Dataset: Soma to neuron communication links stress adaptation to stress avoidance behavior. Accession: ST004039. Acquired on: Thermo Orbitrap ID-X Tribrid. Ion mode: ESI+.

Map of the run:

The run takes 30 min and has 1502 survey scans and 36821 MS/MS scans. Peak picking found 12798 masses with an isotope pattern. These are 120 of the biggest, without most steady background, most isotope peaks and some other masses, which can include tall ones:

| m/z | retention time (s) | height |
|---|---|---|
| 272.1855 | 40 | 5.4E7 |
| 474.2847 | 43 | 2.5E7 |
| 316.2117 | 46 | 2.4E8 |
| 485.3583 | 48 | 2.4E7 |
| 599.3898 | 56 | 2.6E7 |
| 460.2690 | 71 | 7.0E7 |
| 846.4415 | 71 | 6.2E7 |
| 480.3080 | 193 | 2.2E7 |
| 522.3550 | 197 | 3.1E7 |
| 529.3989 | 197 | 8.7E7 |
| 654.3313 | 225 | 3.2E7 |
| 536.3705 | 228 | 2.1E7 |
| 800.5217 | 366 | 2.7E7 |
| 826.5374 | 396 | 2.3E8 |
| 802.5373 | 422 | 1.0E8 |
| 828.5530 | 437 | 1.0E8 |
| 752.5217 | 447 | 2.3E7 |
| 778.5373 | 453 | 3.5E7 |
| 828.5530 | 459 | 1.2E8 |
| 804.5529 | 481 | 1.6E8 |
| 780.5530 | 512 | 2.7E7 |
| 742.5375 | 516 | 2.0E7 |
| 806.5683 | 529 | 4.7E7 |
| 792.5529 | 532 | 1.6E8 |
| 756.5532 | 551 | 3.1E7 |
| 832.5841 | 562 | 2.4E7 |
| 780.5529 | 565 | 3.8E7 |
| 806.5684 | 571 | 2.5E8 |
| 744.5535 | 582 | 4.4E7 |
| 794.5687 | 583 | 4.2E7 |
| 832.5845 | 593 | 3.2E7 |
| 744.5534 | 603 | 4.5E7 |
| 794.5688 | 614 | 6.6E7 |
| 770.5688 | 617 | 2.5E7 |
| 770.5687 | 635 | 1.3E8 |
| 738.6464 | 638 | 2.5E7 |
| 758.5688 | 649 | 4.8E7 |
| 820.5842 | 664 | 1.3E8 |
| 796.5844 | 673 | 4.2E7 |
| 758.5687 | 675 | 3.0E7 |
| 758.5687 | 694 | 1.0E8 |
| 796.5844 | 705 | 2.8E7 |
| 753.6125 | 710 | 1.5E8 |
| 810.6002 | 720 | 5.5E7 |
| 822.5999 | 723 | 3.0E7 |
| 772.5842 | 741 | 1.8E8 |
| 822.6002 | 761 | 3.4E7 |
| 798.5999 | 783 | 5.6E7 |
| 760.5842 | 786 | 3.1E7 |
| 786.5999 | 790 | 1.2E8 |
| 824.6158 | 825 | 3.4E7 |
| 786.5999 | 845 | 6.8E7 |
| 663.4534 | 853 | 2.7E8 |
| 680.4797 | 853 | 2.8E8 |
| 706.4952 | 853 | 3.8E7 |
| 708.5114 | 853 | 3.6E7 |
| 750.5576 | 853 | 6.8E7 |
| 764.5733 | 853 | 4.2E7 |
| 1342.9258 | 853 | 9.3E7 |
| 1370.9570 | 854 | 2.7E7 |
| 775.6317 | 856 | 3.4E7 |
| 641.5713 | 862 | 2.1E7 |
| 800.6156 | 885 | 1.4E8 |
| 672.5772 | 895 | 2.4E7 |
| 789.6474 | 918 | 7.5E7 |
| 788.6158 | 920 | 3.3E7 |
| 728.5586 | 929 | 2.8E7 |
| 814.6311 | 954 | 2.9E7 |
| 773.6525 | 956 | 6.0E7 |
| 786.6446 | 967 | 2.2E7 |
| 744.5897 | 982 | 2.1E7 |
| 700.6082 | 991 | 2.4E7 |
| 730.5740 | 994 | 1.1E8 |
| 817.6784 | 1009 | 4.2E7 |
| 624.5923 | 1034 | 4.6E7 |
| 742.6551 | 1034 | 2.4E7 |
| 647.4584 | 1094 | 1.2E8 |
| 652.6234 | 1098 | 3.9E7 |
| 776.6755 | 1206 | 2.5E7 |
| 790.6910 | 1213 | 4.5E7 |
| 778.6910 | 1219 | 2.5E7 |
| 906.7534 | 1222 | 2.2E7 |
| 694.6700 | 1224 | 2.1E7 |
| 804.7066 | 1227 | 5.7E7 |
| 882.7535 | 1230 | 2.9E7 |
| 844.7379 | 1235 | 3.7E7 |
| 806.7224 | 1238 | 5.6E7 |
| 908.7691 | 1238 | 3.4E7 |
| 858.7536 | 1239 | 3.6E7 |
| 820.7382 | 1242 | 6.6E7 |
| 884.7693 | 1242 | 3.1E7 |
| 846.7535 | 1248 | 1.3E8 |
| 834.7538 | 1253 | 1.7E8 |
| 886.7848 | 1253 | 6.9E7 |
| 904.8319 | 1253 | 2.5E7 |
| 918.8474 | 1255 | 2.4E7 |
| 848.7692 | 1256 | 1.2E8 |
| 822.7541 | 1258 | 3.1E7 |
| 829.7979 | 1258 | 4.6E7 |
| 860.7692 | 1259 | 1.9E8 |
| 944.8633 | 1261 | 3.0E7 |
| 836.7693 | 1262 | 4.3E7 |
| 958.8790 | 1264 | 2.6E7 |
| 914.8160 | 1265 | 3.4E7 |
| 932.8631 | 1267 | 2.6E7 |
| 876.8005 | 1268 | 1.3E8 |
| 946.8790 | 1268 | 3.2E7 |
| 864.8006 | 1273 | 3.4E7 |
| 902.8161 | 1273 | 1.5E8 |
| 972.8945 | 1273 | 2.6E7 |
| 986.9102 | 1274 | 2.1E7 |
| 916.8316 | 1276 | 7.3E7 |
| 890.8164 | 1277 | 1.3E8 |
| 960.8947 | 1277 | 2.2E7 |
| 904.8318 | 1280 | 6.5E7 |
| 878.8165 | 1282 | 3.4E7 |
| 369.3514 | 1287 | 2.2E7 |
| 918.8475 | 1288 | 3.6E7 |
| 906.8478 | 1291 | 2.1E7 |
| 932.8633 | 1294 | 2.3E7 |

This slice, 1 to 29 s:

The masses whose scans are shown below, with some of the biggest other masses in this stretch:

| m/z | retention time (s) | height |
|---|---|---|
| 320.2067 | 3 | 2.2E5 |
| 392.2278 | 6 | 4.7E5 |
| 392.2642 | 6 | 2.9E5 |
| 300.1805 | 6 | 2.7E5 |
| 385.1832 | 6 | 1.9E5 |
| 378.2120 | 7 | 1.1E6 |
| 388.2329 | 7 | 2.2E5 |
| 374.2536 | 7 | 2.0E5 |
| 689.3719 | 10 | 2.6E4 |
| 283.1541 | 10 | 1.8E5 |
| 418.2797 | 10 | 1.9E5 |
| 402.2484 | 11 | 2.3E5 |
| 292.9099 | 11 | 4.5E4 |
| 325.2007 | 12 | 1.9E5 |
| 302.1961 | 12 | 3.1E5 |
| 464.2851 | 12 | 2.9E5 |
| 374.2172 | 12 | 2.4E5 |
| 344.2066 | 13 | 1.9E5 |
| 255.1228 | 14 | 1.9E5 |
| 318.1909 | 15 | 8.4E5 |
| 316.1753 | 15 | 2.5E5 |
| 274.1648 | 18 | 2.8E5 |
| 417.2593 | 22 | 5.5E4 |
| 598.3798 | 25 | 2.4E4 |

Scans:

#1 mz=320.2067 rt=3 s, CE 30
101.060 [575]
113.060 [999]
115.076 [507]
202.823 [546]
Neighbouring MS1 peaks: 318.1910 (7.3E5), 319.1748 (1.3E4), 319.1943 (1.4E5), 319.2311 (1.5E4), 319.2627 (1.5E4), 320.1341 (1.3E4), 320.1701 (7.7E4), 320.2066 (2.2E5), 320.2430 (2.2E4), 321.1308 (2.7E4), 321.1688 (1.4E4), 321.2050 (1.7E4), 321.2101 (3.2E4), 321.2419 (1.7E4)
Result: Composition C15H30NO6+; not identified further. Confidence 0.95.
Peaks:
- 115.076: C6H11O2+
- 113.060: C6H9O2+
- 101.060: C5H9O2+

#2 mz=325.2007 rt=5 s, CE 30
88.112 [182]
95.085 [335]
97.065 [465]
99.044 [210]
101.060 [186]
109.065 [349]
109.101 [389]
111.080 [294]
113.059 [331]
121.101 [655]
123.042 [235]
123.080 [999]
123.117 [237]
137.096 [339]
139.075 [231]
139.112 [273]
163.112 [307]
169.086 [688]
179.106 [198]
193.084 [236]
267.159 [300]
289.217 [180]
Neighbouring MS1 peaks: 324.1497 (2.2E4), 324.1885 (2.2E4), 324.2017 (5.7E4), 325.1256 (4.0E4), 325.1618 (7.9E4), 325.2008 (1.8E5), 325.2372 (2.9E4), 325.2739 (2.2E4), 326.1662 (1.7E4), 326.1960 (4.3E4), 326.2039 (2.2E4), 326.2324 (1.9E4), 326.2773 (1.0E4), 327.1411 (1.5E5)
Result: Composition C18H29O5+; not identified further. Confidence 0.99.
Peaks:
- 267.159: C15H23O4+
- 179.106: C11H15O2+
- 169.086: C9H13O3+
- 163.112: C11H15O+
- 139.112: C9H15O+
- 139.075: C8H11O2+
- 137.096: C9H13O+
- 123.117: C9H15+
- 123.080: C8H11O+
- 121.101: C9H13+
- 113.059: C6H9O2+
- 111.080: C7H11O+
- 109.101: C8H13+
- 109.065: C7H9O+
- 101.060: C5H9O2+
- 99.044: C5H7O2+
- 97.065: C6H9O+
- 95.085: C7H11+

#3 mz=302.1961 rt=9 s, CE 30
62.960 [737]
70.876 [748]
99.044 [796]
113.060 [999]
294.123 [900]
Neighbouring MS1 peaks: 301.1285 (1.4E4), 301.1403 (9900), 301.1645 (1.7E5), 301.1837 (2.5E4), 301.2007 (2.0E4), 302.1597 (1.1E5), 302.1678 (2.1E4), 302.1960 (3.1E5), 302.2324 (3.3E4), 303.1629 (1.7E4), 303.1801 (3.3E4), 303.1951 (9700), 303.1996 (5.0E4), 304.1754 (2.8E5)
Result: Ion formula probably C15H28NO5+. Some main peaks are unassigned, so the spectrum may be mixed.

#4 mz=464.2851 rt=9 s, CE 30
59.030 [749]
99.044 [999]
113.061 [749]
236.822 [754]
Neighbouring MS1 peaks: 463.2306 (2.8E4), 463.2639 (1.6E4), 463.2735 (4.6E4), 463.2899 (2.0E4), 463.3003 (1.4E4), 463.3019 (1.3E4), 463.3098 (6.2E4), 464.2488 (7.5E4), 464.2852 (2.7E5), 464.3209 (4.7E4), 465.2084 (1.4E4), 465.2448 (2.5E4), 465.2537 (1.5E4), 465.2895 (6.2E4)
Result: Ion formula probably C22H42NO9+. This ion alone may not settle the call.

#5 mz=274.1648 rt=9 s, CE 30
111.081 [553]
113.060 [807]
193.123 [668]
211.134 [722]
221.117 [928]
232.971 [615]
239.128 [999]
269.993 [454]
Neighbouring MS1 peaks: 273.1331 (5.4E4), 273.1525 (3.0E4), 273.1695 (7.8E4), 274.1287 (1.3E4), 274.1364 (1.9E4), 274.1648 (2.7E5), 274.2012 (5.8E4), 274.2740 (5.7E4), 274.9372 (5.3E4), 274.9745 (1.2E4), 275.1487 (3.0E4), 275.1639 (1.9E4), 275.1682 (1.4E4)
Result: Ion C13H24NO5+, likely [M+NH4]+ of C13H20O5; structure open.

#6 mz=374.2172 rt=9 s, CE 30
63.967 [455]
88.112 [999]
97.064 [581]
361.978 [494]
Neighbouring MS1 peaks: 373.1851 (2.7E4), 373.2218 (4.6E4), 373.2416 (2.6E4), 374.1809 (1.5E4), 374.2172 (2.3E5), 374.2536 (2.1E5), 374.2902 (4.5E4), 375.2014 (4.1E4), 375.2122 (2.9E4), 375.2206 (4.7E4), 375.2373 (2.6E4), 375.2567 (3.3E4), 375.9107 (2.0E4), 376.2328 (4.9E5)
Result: Ion formula probably C18H32NO7+. A better scan would help confirm this. Confidence 0.84. The spectrum may be mixed.
Peaks:
- 97.064: C6H9O+

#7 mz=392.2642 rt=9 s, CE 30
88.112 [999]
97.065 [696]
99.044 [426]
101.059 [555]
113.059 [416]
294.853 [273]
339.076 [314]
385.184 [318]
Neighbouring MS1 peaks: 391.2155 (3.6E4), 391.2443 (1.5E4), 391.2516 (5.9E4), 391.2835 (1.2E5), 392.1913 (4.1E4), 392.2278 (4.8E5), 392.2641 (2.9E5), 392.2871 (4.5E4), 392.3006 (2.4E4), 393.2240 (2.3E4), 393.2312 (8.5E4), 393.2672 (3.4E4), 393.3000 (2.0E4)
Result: Ion formula probably C19H38NO7+. This ion alone may not settle the call. Confidence 0.84. The spectrum may be mixed.
Peaks:
- 113.059: C6H9O2+
- 101.059: C5H9O2+
- 99.044: C5H7O2+
- 97.065: C6H9O+
- 88.112: C5H14N+

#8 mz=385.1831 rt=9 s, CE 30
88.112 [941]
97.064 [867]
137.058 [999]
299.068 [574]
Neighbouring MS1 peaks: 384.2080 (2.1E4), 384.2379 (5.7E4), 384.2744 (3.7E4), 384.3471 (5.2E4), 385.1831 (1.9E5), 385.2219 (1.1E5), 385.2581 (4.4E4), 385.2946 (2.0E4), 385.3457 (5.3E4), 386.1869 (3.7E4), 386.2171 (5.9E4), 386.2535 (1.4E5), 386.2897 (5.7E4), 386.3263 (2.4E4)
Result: Ion C17H30NaO8+, likely [M+Na]+ of C17H30O8; structure open. This ion alone may not settle the call. Confidence 0.87. The spectrum may be mixed.
Peaks:
- 137.058: C6H10NaO2+
- 97.064: C6H9O+

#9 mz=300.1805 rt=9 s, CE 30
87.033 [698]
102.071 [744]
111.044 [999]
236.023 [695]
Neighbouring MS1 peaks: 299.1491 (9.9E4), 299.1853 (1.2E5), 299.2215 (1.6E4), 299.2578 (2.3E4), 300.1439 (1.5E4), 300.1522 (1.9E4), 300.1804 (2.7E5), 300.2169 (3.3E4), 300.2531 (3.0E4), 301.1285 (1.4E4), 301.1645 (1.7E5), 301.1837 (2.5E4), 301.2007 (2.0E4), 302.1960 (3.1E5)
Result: Ion formula probably C15H26NO5+. A better scan would help confirm this. Some main peaks are unassigned, so the spectrum may be mixed.

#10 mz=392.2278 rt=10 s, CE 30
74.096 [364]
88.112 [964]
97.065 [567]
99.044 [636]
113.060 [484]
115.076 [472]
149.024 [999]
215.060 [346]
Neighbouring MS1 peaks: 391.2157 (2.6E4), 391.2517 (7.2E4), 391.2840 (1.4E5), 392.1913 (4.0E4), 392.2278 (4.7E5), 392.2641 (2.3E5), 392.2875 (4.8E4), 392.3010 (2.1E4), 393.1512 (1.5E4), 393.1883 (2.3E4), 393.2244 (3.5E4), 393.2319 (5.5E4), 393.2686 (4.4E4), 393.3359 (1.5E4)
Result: Ion formula probably C18H34NO8+. Confidence 0.74.
Peaks:
- 149.024: C8H5O3+
- 115.076: C6H11O2+
- 113.060: C6H9O2+
- 99.044: C5H7O2+
- 97.065: C6H9O+
- 88.112: C5H14N+
- 74.096: C4H12N+

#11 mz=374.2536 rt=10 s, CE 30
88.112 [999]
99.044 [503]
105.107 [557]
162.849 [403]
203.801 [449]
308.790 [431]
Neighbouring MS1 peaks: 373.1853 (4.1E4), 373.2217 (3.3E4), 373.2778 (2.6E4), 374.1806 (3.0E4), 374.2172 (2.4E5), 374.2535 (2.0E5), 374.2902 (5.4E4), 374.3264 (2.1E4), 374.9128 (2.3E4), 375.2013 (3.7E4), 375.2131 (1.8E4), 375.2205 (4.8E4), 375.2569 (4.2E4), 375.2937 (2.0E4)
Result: Ion formula probably C19H36NO6+. Some main peaks are unassigned, so the spectrum may be mixed. The spectrum may be mixed.

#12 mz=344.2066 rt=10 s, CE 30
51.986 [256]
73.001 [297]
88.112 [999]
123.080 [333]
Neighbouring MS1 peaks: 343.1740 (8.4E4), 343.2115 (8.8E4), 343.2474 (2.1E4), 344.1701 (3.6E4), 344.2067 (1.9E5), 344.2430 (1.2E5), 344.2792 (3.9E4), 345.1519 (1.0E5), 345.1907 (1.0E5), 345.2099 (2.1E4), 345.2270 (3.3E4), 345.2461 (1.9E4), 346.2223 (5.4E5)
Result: Ion formula probably C17H30NO6+. A better scan would help confirm this. Confidence 0.83. The spectrum may be mixed.
Peaks:
- 123.080: C8H11O+
- 88.112: C5H14N+

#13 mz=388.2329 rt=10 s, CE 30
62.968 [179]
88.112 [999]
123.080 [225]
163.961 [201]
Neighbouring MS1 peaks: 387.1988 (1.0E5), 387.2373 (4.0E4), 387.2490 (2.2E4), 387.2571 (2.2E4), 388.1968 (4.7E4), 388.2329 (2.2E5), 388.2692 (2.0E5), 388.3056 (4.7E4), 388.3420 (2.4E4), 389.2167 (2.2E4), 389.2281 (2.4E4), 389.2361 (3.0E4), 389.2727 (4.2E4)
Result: Ion formula probably C19H34NO7+. A better scan would help confirm this. Confidence 0.83. The spectrum may be mixed.
Peaks:
- 123.080: C8H11O+
- 88.112: C5H14N+

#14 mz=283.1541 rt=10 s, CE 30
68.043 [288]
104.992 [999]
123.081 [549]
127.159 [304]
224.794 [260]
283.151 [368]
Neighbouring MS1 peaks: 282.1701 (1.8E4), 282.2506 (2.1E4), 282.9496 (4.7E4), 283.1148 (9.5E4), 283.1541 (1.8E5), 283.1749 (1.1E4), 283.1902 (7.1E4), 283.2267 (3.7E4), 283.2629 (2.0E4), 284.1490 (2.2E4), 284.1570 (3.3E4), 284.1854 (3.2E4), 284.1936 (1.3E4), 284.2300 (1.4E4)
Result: Ion formula probably C15H23O5+. This ion alone may not settle the call. Some main peaks are unassigned, so the spectrum may be mixed. The spectrum may be mixed.

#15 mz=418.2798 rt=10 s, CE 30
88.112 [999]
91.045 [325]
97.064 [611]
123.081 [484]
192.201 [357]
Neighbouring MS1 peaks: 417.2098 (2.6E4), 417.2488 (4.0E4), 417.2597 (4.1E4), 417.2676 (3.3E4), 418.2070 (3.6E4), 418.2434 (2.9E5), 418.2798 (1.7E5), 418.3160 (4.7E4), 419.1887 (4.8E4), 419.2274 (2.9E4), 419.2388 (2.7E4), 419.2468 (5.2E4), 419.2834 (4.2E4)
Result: Ion formula probably C21H40NO7+. Confidence 0.64. The spectrum may be mixed.
Peaks:
- 123.081: C8H11O+
- 97.064: C6H9O+
- 88.112: C5H14N+

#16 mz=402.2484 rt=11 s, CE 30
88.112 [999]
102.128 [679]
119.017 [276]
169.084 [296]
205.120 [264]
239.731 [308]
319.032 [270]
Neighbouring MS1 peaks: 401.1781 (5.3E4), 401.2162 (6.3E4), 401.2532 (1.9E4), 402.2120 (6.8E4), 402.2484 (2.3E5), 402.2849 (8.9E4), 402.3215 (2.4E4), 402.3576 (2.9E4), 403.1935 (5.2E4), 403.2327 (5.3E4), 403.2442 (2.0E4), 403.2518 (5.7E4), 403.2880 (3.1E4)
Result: Ion formula probably C20H36NO7+. This ion alone may not settle the call. Confidence 0.84. The spectrum may be mixed.
Peaks:
- 102.128: C6H16N+
- 88.112: C5H14N+

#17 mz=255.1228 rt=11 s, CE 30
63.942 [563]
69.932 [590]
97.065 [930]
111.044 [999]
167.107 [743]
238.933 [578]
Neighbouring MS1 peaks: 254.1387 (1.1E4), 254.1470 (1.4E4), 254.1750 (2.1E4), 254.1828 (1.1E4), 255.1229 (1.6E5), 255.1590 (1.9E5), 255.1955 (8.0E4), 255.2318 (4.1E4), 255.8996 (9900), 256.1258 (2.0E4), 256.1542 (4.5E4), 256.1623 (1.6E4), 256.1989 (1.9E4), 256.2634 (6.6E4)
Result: Ion C13H19O5+, likely [M+H]+ of C13H18O5; structure open. A better scan would help confirm this. Confidence 0.80. The spectrum may be mixed.
Peaks:
- 167.107: C10H15O2+
- 111.044: C6H7O2+
- 97.065: C6H9O+

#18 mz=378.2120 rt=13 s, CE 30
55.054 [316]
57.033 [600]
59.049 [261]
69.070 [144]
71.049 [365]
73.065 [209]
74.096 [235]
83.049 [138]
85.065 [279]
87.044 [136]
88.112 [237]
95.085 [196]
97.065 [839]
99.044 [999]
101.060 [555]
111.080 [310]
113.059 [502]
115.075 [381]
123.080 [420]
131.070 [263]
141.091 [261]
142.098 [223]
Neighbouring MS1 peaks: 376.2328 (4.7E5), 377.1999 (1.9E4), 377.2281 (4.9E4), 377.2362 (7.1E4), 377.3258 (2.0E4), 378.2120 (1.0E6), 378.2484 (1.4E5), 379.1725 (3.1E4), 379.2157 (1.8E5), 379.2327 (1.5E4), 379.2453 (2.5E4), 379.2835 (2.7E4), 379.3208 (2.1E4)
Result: Ion formula probably C17H32NO8+. Confidence 0.59.
Peaks:
- 141.091: C8H13O2+
- 131.070: C6H11O3+
- 123.080: C8H11O+
- 115.075: C6H11O2+
- 113.059: C6H9O2+
- 111.080: C7H11O+
- 101.060: C5H9O2+
- 99.044: C5H7O2+
- 97.065: C6H9O+
- 95.085: C7H11+
- 88.112: C5H14N+
- 87.044: C4H7O2+
- 85.065: C5H9O+
- 83.049: C5H7O+
- 74.096: C4H12N+
- 73.065: C4H9O+
- 71.049: C4H7O+
- 69.070: C5H9+
- 59.049: C3H7O+
- 57.033: C3H5O+
- 55.054: C4H7+

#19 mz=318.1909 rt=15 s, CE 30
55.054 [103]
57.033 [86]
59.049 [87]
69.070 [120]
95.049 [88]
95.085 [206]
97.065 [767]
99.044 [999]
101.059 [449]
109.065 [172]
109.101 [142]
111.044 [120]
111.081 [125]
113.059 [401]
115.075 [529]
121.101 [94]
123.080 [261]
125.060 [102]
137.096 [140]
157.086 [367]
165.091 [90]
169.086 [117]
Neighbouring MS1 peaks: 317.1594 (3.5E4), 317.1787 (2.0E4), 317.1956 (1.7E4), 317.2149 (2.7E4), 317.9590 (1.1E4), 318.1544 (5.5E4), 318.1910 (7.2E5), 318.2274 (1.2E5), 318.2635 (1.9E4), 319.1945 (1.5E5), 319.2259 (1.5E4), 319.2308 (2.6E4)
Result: Composition C15H28NO6+; not identified further. Confidence 0.94.
Peaks:
- 169.086: C9H13O3+
- 165.091: C10H13O2+
- 157.086: C8H13O3+
- 137.096: C9H13O+
- 125.060: C7H9O2+
- 123.080: C8H11O+
- 121.101: C9H13+
- 115.075: C6H11O2+
- 113.059: C6H9O2+
- 111.081: C7H11O+
- 111.044: C6H7O2+
- 109.101: C8H13+
- 109.065: C7H9O+
- 101.059: C5H9O2+
- 99.044: C5H7O2+
- 97.065: C6H9O+
- 95.085: C7H11+
- 95.049: C6H7O+
- 69.070: C5H9+
- 59.049: C3H7O+
- 57.033: C3H5O+
- 55.054: C4H7+

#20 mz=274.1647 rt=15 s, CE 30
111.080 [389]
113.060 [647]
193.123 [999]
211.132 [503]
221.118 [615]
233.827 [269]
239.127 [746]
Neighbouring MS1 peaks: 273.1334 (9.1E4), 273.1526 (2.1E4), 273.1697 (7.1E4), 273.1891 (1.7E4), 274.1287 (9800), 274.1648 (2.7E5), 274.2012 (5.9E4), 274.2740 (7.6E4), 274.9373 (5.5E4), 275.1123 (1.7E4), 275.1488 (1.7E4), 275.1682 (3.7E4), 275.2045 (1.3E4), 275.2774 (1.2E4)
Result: Ion C13H24NO5+, likely [M+NH4]+ of C13H20O5; structure open. Confidence 0.98.
Peaks:
- 239.127: C13H19O4+
- 211.132: C12H19O3+
- 193.123: C12H17O2+
- 113.060: C6H9O2+
- 111.080: C7H11O+

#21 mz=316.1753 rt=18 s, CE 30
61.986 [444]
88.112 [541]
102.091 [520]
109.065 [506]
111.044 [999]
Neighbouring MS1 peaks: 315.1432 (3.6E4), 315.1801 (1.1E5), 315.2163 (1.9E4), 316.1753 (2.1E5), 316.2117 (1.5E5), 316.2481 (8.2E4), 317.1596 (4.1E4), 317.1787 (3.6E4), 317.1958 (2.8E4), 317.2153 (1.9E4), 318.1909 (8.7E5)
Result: Composition C15H26NO6+; not identified further. Confidence 0.92.
Peaks:
- 111.044: C6H7O2+
- 109.065: C7H9O+
- 102.091: C5H12NO+
- 88.112: C5H14N+

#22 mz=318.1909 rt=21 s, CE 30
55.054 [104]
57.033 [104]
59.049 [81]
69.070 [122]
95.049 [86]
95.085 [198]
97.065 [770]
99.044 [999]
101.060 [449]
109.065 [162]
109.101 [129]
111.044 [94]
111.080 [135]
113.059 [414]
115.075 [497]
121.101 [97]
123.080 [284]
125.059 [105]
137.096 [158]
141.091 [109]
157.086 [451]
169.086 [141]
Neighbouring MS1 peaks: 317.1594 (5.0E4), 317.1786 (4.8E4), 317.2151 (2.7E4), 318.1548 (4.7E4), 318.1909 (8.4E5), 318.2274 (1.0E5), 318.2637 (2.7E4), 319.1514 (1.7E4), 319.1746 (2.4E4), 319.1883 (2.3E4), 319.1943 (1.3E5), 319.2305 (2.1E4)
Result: Composition C15H28NO6+; not identified further. Confidence 0.98.
Peaks:
- 169.086: C9H13O3+
- 157.086: C8H13O3+
- 141.091: C8H13O2+
- 137.096: C9H13O+
- 125.059: C7H9O2+
- 123.080: C8H11O+
- 121.101: C9H13+
- 115.075: C6H11O2+
- 113.059: C6H9O2+
- 111.080: C7H11O+
- 111.044: C6H7O2+
- 109.101: C8H13+
- 109.065: C7H9O+
- 101.060: C5H9O2+
- 99.044: C5H7O2+
- 97.065: C6H9O+
- 95.085: C7H11+
- 95.049: C6H7O+
- 69.070: C5H9+
- 59.049: C3H7O+
- 57.033: C3H5O+
- 55.054: C4H7+

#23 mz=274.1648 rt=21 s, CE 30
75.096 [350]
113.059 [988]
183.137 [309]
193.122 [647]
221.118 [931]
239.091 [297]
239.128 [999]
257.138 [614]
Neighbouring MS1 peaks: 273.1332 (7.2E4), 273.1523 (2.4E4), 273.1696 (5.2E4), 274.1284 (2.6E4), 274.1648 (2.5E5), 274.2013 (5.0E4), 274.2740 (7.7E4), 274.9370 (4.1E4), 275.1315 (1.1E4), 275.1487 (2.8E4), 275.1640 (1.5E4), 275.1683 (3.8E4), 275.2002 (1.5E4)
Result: Composition C13H24NO5+; not identified further. Confidence 1.00.
Peaks:
- 257.138: C13H21O5+
- 239.128: C13H19O4+
- 221.118: C13H17O3+
- 193.122: C12H17O2+
- 183.137: C11H19O2+
- 113.059: C6H9O2+

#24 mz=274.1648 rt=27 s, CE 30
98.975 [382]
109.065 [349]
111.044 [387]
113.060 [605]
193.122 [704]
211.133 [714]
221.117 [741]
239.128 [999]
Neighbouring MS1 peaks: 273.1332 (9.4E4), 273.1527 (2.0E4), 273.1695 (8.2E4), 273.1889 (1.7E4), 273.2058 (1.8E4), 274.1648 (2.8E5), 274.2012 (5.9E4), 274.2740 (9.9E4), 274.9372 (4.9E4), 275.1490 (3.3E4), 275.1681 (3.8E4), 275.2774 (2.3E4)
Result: Ion C13H24NO5+, likely [M+NH4]+ of C13H20O5; structure open. Confidence 0.98.
Peaks:
- 239.128: C13H19O4+
- 221.117: C13H17O3+
- 211.133: C12H19O3+
- 193.122: C12H17O2+
- 113.060: C6H9O2+
- 111.044: C6H7O2+
- 109.065: C7H9O+

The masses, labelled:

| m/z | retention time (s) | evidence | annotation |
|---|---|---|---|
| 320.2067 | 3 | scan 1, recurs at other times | C15H30NO6+ (perhaps background, or a peak's tail) |
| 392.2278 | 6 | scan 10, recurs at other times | tentatively C18H34NO8+ (perhaps background, or a peak's tail) |
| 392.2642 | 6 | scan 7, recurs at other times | tentatively C19H38NO7+ (the spectrum may be mixed) (perhaps background, or a peak's tail) |
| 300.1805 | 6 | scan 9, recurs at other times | tentatively C15H26NO5+ (the spectrum may be mixed) (perhaps background, or a peak's tail) |
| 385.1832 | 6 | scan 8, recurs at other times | probably C17H30O8 [M+Na]+ (the spectrum may be mixed) (perhaps background, or a peak's tail) |
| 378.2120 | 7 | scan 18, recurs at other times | tentatively C17H32NO8+ (perhaps background, or a peak's tail) |
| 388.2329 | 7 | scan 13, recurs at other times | tentatively C19H34NO7+ (the spectrum may be mixed) (perhaps background, or a peak's tail) |
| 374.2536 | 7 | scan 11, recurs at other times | tentatively C19H36NO6+ (the spectrum may be mixed) (perhaps background, or a peak's tail) |
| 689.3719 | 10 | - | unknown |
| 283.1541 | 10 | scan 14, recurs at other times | tentatively C15H23O5+ (the spectrum may be mixed) (perhaps background, or a peak's tail) |
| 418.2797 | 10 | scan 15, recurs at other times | tentatively C21H40NO7+ (the spectrum may be mixed) (perhaps background, or a peak's tail) |
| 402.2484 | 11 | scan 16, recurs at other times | tentatively C20H36NO7+ (the spectrum may be mixed) (perhaps background, or a peak's tail) |
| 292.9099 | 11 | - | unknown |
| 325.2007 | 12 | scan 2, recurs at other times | C18H29O5+ (perhaps background, or a peak's tail) |
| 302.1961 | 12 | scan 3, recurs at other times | tentatively C15H28NO5+ (the spectrum may be mixed) (perhaps background, or a peak's tail) |
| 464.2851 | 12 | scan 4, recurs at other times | tentatively C22H42NO9+ (perhaps background, or a peak's tail) |
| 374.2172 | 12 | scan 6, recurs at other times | tentatively C18H32NO7+ (the spectrum may be mixed) (perhaps background, or a peak's tail) |
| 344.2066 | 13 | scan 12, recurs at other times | tentatively C17H30NO6+ (the spectrum may be mixed) (perhaps background, or a peak's tail) |
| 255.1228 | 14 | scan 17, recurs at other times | probably C13H18O5 [M+H]+ (the spectrum may be mixed) (perhaps background, or a peak's tail) |
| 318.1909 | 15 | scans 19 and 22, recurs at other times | C15H28NO6+ (perhaps background, or a peak's tail) |
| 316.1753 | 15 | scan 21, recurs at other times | C15H26NO6+ (perhaps background, or a peak's tail) |
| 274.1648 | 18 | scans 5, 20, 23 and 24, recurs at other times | probably C13H20O5 [M+NH4]+ (perhaps background, or a peak's tail) |
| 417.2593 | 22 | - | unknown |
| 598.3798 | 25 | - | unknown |